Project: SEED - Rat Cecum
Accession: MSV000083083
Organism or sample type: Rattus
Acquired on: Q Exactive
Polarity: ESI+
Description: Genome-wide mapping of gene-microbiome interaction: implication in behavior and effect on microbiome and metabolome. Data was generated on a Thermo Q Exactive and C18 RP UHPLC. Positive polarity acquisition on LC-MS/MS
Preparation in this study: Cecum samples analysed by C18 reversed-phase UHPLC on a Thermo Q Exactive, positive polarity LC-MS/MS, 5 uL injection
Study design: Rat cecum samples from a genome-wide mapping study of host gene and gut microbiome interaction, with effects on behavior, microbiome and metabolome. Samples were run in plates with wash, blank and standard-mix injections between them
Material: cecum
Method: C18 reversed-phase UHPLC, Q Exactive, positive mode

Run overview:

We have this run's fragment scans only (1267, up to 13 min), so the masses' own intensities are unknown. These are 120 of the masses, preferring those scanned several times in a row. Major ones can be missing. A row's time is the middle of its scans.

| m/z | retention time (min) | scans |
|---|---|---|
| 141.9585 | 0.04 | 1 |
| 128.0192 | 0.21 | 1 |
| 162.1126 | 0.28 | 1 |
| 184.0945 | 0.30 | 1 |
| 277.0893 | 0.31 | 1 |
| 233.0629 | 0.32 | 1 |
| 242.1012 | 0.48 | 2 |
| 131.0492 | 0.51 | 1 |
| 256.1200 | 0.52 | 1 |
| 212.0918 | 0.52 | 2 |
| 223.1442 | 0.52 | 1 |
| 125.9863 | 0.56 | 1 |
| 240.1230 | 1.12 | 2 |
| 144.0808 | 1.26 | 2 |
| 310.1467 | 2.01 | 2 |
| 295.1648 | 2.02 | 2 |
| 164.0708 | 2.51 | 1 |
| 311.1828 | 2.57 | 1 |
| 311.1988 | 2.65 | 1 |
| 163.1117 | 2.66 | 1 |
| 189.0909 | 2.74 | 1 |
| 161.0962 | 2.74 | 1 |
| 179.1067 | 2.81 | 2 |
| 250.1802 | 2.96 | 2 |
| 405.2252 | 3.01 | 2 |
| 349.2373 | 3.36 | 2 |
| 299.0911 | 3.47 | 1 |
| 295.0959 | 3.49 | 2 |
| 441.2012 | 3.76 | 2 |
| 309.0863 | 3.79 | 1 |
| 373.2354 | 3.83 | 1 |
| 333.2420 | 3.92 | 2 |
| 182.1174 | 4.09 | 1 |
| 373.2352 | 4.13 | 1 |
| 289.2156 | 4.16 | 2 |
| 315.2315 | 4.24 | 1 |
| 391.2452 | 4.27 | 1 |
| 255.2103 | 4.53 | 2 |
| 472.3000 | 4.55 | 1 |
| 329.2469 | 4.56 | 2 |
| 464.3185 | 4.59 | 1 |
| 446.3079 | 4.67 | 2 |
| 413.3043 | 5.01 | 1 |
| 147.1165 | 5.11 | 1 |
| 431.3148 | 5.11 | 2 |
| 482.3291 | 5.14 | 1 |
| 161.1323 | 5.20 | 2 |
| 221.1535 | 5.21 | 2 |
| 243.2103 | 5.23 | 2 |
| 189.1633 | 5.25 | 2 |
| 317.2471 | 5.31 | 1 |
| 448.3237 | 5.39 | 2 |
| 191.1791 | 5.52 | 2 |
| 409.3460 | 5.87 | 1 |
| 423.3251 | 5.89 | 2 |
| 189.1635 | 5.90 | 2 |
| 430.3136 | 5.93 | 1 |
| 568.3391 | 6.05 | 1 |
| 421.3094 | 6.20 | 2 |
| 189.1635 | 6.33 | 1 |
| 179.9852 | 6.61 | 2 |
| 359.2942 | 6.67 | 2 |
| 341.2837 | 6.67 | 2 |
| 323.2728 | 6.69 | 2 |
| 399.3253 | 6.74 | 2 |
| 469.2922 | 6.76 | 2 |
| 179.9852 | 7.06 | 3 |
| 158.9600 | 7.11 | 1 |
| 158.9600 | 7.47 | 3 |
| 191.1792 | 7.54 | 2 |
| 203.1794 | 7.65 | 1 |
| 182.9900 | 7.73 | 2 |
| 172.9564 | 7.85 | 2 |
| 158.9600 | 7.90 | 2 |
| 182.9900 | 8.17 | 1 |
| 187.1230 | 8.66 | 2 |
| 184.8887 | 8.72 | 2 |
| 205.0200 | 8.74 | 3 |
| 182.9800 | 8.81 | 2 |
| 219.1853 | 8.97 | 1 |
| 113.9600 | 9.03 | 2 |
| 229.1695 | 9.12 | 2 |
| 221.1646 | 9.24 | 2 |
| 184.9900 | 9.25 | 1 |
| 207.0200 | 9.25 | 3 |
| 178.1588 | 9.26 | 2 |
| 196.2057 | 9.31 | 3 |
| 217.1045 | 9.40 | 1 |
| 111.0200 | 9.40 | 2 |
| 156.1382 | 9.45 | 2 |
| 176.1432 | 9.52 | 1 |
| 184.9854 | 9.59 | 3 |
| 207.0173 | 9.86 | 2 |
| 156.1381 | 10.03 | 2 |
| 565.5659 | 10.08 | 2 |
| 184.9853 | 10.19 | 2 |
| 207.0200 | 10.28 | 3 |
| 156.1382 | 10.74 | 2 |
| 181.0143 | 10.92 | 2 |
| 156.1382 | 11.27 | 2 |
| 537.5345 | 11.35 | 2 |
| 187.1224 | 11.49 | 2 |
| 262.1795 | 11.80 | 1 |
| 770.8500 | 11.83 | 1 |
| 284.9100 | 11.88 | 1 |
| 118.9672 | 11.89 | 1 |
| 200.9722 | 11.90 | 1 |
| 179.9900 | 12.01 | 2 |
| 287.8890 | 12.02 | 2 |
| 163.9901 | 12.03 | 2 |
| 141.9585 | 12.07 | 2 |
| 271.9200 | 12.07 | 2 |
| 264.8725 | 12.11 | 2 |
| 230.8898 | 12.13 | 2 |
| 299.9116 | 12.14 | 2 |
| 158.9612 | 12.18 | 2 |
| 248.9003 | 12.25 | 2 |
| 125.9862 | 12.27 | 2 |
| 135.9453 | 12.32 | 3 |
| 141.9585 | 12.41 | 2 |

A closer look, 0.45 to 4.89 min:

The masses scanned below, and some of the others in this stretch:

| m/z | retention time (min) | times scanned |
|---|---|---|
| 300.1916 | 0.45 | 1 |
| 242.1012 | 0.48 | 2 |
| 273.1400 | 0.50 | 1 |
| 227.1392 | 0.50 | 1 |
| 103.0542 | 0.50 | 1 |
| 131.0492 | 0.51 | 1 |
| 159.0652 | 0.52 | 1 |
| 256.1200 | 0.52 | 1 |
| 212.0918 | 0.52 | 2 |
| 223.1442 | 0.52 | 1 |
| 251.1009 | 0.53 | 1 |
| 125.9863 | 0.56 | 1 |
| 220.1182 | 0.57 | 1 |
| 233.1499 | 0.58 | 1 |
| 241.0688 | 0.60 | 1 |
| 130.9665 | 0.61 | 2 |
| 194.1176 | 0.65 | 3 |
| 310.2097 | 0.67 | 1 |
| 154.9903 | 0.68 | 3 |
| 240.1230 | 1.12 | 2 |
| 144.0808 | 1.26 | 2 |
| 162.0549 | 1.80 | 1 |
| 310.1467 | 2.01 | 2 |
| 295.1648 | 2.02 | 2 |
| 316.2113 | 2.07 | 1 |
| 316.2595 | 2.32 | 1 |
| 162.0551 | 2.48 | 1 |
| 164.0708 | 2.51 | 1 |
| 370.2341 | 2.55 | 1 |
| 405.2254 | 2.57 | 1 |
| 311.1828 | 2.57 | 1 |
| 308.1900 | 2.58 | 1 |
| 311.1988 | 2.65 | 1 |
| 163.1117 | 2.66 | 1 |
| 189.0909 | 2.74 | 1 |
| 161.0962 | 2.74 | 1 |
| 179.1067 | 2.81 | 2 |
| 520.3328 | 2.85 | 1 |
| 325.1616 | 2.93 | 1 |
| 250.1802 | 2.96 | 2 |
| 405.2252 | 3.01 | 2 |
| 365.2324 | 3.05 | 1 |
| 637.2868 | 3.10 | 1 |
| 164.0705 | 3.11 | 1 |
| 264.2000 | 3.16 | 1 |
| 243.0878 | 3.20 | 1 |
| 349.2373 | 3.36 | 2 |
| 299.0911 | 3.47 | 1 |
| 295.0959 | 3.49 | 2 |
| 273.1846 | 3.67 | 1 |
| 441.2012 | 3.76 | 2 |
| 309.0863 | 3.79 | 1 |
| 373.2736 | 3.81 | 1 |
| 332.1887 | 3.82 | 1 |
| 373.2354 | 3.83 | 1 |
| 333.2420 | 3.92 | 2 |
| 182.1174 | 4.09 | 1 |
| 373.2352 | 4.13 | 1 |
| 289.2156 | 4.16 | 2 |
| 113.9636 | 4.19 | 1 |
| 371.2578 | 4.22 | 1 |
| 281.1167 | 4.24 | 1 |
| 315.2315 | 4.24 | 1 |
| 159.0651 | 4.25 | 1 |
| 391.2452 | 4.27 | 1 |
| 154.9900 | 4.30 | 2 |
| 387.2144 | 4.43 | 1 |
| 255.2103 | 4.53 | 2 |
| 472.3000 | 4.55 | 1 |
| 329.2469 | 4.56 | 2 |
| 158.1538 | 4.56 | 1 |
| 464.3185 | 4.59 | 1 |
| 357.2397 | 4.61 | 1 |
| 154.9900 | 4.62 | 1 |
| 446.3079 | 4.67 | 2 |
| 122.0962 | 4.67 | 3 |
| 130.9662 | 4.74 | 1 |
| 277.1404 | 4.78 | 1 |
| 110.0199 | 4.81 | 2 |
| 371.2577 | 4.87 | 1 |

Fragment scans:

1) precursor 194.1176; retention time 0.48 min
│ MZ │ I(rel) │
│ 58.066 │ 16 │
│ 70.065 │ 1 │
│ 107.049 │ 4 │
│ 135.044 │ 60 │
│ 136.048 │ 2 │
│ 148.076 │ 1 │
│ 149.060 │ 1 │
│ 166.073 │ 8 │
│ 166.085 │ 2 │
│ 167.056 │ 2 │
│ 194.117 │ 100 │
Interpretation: Tentatively (4-carboxyphenyl)methyl-trimethylazanium, C[N+](C)(C)Cc1ccc(C(=O)O)cc1 (C11H16NO2, [M]+).
Candidates for C11H16NO2 [M]+, with the chance of each:
  56% (4-carboxyphenyl)methyl-trimethylazanium, C[N+](C)(C)Cc1ccc(C(=O)O)cc1
  6% (3-carboxyphenyl)methyl-trimethylazanium, C[N+](C)(C)Cc1cccc(C(=O)O)c1
  38% other
Peak formulas, by exact mass:
  58.066 C3H8N+ (C8H8O2 lost)
  107.049 C7H7O+ (C4H9NO lost)
  135.044 C8H7O2+ (C3H9N lost)
  194.117 C11H16NO2+ precursor

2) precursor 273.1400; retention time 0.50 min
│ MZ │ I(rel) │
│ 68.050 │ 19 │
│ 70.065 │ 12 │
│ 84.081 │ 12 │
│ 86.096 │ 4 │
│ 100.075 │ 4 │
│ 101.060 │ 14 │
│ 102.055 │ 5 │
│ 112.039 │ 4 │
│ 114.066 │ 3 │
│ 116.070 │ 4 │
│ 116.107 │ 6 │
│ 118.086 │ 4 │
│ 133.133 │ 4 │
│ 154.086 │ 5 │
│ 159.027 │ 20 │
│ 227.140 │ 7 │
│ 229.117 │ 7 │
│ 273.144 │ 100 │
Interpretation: Fragments with one fitting formula: 118.086 C5H12NO2+, 116.107 C6H14NO+, 116.070 C5H10NO2+, 102.055 C4H8NO2+, 100.075 C5H10NO+, 84.081 C5H10N+, 70.065 C4H8N+, 68.050 C4H6N+. Often a marker: 84.081 (lysine or pipecolate immonium), 70.065 (proline immonium); isomers are possible.

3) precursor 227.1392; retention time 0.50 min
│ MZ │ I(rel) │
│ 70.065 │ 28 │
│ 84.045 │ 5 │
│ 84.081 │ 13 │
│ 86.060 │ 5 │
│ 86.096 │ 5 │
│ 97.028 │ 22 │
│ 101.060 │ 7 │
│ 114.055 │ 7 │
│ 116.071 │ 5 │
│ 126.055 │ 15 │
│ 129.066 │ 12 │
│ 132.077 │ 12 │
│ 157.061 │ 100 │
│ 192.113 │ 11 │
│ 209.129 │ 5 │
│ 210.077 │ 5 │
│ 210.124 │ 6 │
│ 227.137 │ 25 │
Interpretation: Likely pentobarbital, CCCC(C)C1(CC)C(=O)NC(=O)NC1=O (C11H18N2O3, [M+H]+).
Candidates for C11H18N2O3 [M+H]+, with the chance of each:
  86% pentobarbital, CCCC(C)C1(CC)C(=O)NC(=O)NC1=O
  14% other
Peak formulas, by exact mass:
  70.065 C4H8N+ (C7H11NO3 lost)
  84.045 C4H6NO+ (C7H13NO2 lost)
  84.081 C5H10N+ (C6H9NO3 lost)
  86.060 C4H8NO+ (C7H11NO2 lost)
  86.096 C5H12N+ (C6H7NO3 lost)
  97.028 C5H5O2+ (C6H14N2O lost)
  101.060 C5H9O2+ (C6H10N2O lost)
  114.055 C5H8NO2+ (C6H11NO lost)
  116.071 C5H10NO2+ (C6H9NO lost)
  126.055 C6H8NO2+ (C5H11NO lost)
  129.066 C5H9N2O2+ (C6H10O lost)
  157.061 C6H9N2O3+ (*C1(CC)C(=O)NC(=O)NC1=O)
  209.129 C11H17N2O2+ (H2O lost)
  227.137 C11H19N2O3+ precursor

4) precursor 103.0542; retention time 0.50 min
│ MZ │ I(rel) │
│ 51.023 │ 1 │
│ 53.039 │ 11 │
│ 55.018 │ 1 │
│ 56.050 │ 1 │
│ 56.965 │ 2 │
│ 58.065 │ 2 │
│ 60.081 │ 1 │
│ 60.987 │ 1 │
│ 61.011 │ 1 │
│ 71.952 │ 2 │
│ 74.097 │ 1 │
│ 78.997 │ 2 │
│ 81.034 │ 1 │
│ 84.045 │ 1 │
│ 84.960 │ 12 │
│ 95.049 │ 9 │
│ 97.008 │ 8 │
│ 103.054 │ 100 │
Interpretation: Ion formula C8H7+; adduct and structure open. This scan alone may not settle the call.

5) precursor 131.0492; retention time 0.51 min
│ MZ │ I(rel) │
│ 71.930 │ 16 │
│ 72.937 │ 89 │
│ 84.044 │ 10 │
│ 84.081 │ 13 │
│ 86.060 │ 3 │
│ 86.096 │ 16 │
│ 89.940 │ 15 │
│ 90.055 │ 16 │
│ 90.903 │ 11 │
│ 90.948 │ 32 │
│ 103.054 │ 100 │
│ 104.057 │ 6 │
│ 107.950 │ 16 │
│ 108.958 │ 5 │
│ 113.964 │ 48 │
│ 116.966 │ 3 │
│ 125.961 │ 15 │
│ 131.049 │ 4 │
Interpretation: Losses from the precursor: CO to 103.054. Fragments with one fitting formula: 103.054 C8H7+, 84.081 C5H10N+.

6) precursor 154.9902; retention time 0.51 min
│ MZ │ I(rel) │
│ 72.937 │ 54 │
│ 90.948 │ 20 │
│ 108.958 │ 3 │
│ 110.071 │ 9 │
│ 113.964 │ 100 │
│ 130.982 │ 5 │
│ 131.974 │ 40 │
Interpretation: Reads as inorganic or metal-containing ion.

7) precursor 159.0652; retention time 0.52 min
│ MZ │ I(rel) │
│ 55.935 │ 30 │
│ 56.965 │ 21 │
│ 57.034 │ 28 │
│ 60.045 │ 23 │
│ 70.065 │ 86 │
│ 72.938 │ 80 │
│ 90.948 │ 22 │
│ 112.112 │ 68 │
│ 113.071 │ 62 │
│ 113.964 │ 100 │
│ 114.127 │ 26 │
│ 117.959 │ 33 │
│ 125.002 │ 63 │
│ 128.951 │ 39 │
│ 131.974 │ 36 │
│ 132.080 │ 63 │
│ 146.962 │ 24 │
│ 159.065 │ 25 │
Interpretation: Reads as inorganic or metal-containing ion. This scan alone may not settle the call.

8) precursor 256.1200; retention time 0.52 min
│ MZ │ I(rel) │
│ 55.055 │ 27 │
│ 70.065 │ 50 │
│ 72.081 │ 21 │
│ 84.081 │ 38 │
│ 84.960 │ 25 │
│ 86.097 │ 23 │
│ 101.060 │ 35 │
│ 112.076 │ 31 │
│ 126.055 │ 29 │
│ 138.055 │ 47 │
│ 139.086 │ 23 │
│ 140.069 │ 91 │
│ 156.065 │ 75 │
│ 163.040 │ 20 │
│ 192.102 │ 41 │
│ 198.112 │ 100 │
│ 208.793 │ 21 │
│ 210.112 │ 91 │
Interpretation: Fragments with one fitting formula: 139.086 C7H11N2O+, 112.076 C6H10NO+, 86.097 C5H12N+, 84.081 C5H10N+, 72.081 C4H10N+, 70.065 C4H8N+. Often a marker: 86.097 (leucine or isoleucine immonium), 84.081 (lysine or pipecolate immonium), 70.065 (proline immonium); isomers are possible.

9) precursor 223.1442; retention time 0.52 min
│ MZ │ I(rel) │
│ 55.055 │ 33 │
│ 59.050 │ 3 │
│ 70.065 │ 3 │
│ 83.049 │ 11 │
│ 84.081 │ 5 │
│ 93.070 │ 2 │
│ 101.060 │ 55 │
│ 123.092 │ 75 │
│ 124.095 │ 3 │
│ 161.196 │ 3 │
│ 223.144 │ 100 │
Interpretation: Tentative composition C12H19N2O2+.
Peak formulas, by exact mass:
  55.055 C4H7+ (C8H12N2O2 lost)
  59.050 C3H7O+ (C9H12N2O lost)
  70.065 C4H8N+ (C8H11NO2 lost)
  83.049 C5H7O+ (C7H12N2O lost)
  84.081 C5H10N+ (C7H9NO2 lost)
  101.060 C5H9O2+ (C7H10N2 lost)
  123.092 C7H11N2+ (C5H8O2 lost)
  223.144 C12H19N2O2+ precursor

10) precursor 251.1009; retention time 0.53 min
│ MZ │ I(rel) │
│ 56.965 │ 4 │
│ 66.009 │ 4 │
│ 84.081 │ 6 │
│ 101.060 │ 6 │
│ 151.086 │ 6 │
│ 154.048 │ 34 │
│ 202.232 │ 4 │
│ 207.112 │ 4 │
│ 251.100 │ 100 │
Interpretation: Tentative composition C10H16N2NaO4+. Another ion of the same compound would help confirm this.
Peak formulas, by exact mass:
  84.081 C5H10N+ (C5H6NNaO4 lost)
  101.060 C5H9O2+ (C5H7N2NaO2 lost)
  151.086 C8H11N2O+ (C2H5NaO3 lost)
  154.048 C5H9NNaO3+ (C5H7NO lost)
  251.100 C10H16N2NaO4+ precursor

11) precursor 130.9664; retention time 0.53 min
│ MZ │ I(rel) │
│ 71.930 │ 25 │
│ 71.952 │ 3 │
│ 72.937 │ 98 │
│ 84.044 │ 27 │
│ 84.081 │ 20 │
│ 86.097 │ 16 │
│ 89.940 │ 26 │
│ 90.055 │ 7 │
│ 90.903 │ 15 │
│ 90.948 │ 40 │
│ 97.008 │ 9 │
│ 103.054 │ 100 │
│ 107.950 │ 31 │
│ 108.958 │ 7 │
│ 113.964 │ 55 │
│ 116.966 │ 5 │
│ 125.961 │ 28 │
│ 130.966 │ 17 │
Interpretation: Likely iron adduct ion: FeC2H5NO2+.

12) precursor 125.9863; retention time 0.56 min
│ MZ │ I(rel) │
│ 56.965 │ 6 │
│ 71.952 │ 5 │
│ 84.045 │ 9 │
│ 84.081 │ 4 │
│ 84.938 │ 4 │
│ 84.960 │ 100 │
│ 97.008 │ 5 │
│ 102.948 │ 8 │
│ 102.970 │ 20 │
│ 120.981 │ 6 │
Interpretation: Likely calcium adduct ion: CaC3H4NO2+.

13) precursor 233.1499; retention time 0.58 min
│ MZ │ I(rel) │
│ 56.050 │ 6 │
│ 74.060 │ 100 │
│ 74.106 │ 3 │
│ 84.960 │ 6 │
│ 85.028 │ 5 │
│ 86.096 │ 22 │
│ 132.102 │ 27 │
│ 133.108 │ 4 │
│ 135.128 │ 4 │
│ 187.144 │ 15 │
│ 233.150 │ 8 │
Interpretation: C10H21N2O4+; most likely C10H20N2O4 as [M+H]+. No structure assigned.
Peak formulas, by exact mass:
  56.050 C3H6N+ (C7H15NO4 lost)
  74.060 C3H8NO+ (C7H13NO3 lost)
  85.028 C4H5O2+ (C6H16N2O2 lost)
  86.096 C5H12N+ (C5H9NO4 lost)
  132.102 C6H14NO2+ (C4H7NO2 lost)
  187.144 C9H19N2O2+ (CH2O2 lost)
  233.150 C10H21N2O4+ precursor

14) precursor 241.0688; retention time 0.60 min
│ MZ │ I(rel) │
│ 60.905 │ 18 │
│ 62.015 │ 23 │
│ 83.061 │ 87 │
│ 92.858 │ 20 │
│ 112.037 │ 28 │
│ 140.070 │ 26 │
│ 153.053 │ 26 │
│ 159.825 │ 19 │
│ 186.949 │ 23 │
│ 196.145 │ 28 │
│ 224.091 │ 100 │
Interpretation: Tentative composition C9H14NaO6+. This scan alone may not settle the call.

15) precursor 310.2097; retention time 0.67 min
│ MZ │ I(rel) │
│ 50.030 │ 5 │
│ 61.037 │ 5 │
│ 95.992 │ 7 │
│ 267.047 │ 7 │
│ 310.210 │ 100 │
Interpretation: Ion formula C14H29N3NaO3+; adduct and structure open. Another ion of the same compound would help confirm this.

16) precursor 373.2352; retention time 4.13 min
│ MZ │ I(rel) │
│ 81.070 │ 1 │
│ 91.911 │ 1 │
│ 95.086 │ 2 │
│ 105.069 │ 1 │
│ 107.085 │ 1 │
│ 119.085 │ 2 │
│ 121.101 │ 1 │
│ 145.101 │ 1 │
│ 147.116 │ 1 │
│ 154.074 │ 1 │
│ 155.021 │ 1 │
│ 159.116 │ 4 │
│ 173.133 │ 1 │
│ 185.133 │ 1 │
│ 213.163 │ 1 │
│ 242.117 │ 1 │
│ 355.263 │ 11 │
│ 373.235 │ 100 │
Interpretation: Tentative composition C21H34NaO4+.
Candidates for C21H34O4 [M+Na]+, with the chance of each:
  38% Tetrahydrocorticosterone, CC12CC(O)C3C(CCC4CC(O)CCC43C)C1CCC2C(=O)CO
  62% other
Peak formulas, by exact mass:
  81.070 C6H9+
  95.086 C7H11+
  105.069 C8H9+
  107.085 C8H11+
  119.085 C9H11+
  121.101 C9H13+
  145.101 C11H13+
  147.116 C11H15+
  159.116 C12H15+
  173.133 C13H17+
  185.133 C14H17+
  213.163 C16H21+
  373.235 C21H34NaO4+ precursor

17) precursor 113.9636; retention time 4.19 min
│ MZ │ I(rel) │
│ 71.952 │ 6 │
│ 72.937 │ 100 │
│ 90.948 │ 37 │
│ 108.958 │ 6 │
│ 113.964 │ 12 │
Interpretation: Likely iron adduct ion: FeC2H4NO+.

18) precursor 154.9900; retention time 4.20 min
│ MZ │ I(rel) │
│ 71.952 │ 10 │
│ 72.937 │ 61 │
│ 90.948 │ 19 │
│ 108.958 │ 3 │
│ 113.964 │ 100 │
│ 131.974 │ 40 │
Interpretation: Reads as inorganic or metal-containing ion.

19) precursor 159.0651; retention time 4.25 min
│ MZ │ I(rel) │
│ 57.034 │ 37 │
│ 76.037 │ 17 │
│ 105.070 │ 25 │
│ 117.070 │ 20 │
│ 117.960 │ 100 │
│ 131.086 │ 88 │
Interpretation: Tentative composition C7H11O4+. This scan alone may not settle the call.

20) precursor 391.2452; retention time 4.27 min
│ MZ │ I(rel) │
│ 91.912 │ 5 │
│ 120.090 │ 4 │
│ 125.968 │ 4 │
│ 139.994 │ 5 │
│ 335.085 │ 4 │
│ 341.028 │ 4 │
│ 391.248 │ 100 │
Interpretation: Tentative composition C21H36NaO5+. Another ion of the same compound would help confirm this.

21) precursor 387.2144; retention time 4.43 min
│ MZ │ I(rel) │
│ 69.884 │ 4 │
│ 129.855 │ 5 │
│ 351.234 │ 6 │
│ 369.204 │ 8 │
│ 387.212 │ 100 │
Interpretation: Ion formula C21H32NaO5+; adduct and structure open.

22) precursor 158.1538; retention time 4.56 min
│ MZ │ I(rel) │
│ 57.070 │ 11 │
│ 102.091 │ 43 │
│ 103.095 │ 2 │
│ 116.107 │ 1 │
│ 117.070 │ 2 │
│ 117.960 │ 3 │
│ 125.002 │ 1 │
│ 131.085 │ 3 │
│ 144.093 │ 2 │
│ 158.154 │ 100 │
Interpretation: C9H20NO+; most likely C9H19NO as [M+H]+. No structure assigned. This scan alone may not settle the call.
Peak formulas, by exact mass:
  57.070 C4H9+ (C5H11NO lost)
  102.091 C5H12NO+ (C4H8 lost)
  158.154 C9H20NO+ precursor

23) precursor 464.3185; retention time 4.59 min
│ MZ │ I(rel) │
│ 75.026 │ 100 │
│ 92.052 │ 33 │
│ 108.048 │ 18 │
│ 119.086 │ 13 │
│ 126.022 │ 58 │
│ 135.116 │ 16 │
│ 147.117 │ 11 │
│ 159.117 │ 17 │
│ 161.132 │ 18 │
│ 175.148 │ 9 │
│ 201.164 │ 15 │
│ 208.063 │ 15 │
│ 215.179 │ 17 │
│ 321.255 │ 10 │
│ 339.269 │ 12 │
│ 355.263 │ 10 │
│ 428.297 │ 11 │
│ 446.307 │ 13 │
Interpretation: Tentatively CSCCNC(=O)CCC(C)C1CCC2C3C(O)CC4CC(O)CCC4(C)C3CC(O)C12C (C27H47NO4S, [M+H-H2O]+). This scan alone may not settle the call.
Candidates for C27H47NO4S [M+H-H2O]+, with the chance of each:
  54% CSCCNC(=O)CCC(C)C1CCC2C3C(O)CC4CC(O)CCC4(C)C3CC(O)C12C
  8% CSCCNC(=O)CCC(C)C1CCC2C3C(O)C(O)C4CC(O)CCC4(C)C3CCC12C
  38% other
Peak formulas, by exact mass:
  75.026 C3H7S+
  92.052 C3H10NS+
  108.048 C3H10NOS+
  119.086 C9H11+
  126.022 C2H8NO3S+
  135.116 C10H15+
  147.117 C11H15+
  159.117 C12H15+
  161.132 C12H17+
  175.148 C13H19+
  201.164 C15H21+
  215.179 C16H23+
  339.269 C24H35O+
  355.263 C24H35O2+
  428.297 C27H42NOS+ (2 H2O lost)
  446.307 C27H44NO2S+ (H2O lost)

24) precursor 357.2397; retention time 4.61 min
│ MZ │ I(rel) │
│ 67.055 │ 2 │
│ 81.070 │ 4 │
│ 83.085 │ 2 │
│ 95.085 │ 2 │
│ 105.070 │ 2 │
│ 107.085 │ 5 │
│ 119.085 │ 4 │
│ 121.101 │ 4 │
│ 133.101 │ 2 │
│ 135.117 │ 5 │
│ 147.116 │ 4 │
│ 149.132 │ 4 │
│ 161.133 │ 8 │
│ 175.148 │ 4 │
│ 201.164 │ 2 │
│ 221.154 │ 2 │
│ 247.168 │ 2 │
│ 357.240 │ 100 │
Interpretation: Tentative composition C21H34NaO3+. This scan alone may not settle the call.
Candidates for C21H34O3 [M+Na]+, with the chance of each:
  11% CC(=O)C1CCC2C3CC(O)C4CC(O)CCC4(C)C3CCC12C
  4% 5alpha-pregnan-3alpha,11beta-diol-20-one, CC(=O)C1CCC2C3CCC4CC(O)CCC4(C)C3C(O)CC12C
  3% CC(=O)C1(O)CCC2C3CCC4CC(O)CCC4(C)C3CCC21C
  82% other
Peak formulas, by exact mass:
  67.055 C5H7+
  81.070 C6H9+
  83.085 C6H11+
  95.085 C7H11+
  105.070 C8H9+
  107.085 C8H11+
  119.085 C9H11+
  121.101 C9H13+
  133.101 C10H13+
  135.117 C10H15+
  147.116 C11H15+
  149.132 C11H17+
  161.133 C12H17+ (C9H17NaO3 lost)
  175.148 C13H19+ (C8H15NaO3 lost)
  201.164 C15H21+ (C6H13NaO3 lost)
  221.154 C14H21O2+ (C7H13NaO lost)
  357.240 C21H34NaO3+ precursor

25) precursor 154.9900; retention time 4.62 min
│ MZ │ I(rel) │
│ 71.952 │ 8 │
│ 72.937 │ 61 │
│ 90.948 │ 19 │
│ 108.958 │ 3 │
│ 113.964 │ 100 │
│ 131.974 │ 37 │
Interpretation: Reads as inorganic or metal-containing ion.

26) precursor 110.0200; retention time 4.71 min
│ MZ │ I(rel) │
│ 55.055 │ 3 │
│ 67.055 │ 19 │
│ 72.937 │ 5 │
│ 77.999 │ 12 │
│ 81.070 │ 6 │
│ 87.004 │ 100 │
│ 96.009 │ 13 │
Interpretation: Not annotated.

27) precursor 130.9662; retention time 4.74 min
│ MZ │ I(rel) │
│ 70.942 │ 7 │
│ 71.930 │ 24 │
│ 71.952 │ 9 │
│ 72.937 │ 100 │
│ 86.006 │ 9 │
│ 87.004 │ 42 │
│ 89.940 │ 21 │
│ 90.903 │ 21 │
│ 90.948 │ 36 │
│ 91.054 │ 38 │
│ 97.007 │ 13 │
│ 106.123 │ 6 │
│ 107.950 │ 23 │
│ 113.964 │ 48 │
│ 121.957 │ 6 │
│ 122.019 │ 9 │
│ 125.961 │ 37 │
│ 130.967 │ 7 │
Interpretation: Reads as inorganic or metal-containing ion.

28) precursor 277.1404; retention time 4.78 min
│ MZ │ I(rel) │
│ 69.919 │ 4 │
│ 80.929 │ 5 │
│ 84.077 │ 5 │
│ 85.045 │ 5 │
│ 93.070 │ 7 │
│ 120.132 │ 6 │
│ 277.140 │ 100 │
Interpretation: Tentative composition C14H22NaO4+. This scan alone may not settle the call.

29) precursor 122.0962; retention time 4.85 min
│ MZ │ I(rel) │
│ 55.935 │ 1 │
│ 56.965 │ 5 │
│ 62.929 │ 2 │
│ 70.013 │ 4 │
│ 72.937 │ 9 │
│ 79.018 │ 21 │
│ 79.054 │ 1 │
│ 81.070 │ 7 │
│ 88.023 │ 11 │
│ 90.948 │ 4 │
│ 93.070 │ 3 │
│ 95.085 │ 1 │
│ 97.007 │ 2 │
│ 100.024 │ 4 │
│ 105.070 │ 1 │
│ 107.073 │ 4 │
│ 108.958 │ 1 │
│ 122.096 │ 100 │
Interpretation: Ion formula C8H12N+; adduct and structure open.

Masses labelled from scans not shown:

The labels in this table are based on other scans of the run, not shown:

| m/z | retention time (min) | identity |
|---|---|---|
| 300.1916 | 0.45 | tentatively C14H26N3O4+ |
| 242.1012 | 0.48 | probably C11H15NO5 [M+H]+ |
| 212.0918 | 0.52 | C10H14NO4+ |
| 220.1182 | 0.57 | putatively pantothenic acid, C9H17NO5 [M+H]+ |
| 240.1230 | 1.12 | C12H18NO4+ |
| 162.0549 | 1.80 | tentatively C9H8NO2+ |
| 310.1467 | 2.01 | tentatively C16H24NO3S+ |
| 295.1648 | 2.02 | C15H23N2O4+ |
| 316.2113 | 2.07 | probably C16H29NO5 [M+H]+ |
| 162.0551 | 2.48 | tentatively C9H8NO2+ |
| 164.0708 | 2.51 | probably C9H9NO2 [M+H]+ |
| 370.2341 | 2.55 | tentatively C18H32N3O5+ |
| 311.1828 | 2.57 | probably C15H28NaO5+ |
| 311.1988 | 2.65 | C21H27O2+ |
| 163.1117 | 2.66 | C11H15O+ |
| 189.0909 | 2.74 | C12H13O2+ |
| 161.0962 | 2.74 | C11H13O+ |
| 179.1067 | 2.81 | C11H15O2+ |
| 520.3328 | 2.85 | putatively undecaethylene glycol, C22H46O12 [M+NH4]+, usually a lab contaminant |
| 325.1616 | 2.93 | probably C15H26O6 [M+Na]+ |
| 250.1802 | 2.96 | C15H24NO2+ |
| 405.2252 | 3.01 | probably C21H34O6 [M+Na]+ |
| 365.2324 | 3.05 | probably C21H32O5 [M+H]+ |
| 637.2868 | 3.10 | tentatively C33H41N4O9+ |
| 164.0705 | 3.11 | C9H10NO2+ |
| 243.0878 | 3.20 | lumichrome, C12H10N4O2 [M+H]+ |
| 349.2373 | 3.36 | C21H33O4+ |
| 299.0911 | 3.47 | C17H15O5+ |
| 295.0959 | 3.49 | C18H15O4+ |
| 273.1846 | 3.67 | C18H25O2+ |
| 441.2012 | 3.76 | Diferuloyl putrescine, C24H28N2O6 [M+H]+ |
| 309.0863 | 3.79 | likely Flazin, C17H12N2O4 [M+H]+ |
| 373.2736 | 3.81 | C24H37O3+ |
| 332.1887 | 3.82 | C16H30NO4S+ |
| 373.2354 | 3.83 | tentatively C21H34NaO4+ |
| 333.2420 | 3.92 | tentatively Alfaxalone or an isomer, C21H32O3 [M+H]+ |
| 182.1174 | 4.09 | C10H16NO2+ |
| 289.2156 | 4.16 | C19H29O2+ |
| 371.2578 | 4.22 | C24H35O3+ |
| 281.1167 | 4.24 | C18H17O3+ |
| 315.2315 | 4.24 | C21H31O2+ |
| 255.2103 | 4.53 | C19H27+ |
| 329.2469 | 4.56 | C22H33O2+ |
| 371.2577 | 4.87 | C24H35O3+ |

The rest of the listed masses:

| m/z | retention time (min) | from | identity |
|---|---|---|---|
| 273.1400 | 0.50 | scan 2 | unknown |
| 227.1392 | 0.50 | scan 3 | likely pentobarbital, C11H18N2O3 [M+H]+ |
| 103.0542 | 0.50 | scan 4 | probably C8H7+ |
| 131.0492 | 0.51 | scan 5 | unknown |
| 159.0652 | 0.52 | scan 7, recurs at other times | probably an inorganic or metal-containing ion (perhaps background, or a peak's tail) |
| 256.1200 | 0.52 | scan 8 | unknown |
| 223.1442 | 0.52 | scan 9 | tentatively C12H19N2O2+ |
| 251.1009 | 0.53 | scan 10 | tentatively C10H16N2NaO4+ |
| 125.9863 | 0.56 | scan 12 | probably a calcium adduct ion |
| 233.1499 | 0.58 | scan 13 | probably C10H20N2O4 [M+H]+ |
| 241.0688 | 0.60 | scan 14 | tentatively C9H14NaO6+ |
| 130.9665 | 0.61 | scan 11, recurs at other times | probably an iron adduct ion (perhaps background, or a peak's tail) |
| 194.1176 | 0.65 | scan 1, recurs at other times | tentatively (4-carboxyphenyl)methyl-trimethylazanium, C11H16NO2 [M]+, usually a lab contaminant (perhaps background, or a peak's tail) |
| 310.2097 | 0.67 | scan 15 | probably C14H29N3NaO3+ |
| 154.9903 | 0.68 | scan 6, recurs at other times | probably an inorganic or metal-containing ion (perhaps background, or a peak's tail) |
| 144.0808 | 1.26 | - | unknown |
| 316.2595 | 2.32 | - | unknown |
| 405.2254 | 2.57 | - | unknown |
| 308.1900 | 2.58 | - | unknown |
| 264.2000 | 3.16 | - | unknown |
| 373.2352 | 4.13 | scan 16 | tentatively C21H34NaO4+ |
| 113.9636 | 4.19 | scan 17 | probably an iron adduct ion |
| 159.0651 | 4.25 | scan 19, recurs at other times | tentatively C7H11O4+ (perhaps background, or a peak's tail) |
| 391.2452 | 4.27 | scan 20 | tentatively C21H36NaO5+ |
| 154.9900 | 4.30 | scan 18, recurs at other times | probably an inorganic or metal-containing ion (perhaps background, or a peak's tail) |
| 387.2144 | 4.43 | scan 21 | probably C21H32NaO5+ |
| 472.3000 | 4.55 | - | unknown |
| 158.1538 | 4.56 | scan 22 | probably C9H19NO [M+H]+ |
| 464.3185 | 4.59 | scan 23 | tentatively CSCCNC(=O)CCC(C)C1CCC2C3C(O)CC4CC(O)CCC4(C)C3CC(O)C12C, C27H47NO4S [M+H-H2O]+ |
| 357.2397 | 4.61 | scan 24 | tentatively C21H34NaO3+ |
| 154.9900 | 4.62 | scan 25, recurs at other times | probably an inorganic or metal-containing ion (perhaps background, or a peak's tail) |
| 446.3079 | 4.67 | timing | probably [M+H-2H2O]+ of the molecule that gives 464.3185 (C27H47NO4S) |
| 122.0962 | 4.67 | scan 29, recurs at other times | probably C8H12N+ (perhaps background, or a peak's tail) |
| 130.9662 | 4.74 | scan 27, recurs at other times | probably an inorganic or metal-containing ion (perhaps background, or a peak's tail) |
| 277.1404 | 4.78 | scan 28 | tentatively C14H22NaO4+ |
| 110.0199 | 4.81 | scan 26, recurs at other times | unknown (perhaps background, or a peak's tail) |

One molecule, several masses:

- At 4.59 min, 2 masses probably come from one molecule, tentatively CSCCNC(=O)CCC(C)C1CCC2C3C(O)CC4CC(O)CCC4(C)C3CC(O)C12C (C27H47NO4S): 464.3185 [M+H-H2O]+ and 446.3079 [M+H-2H2O]+.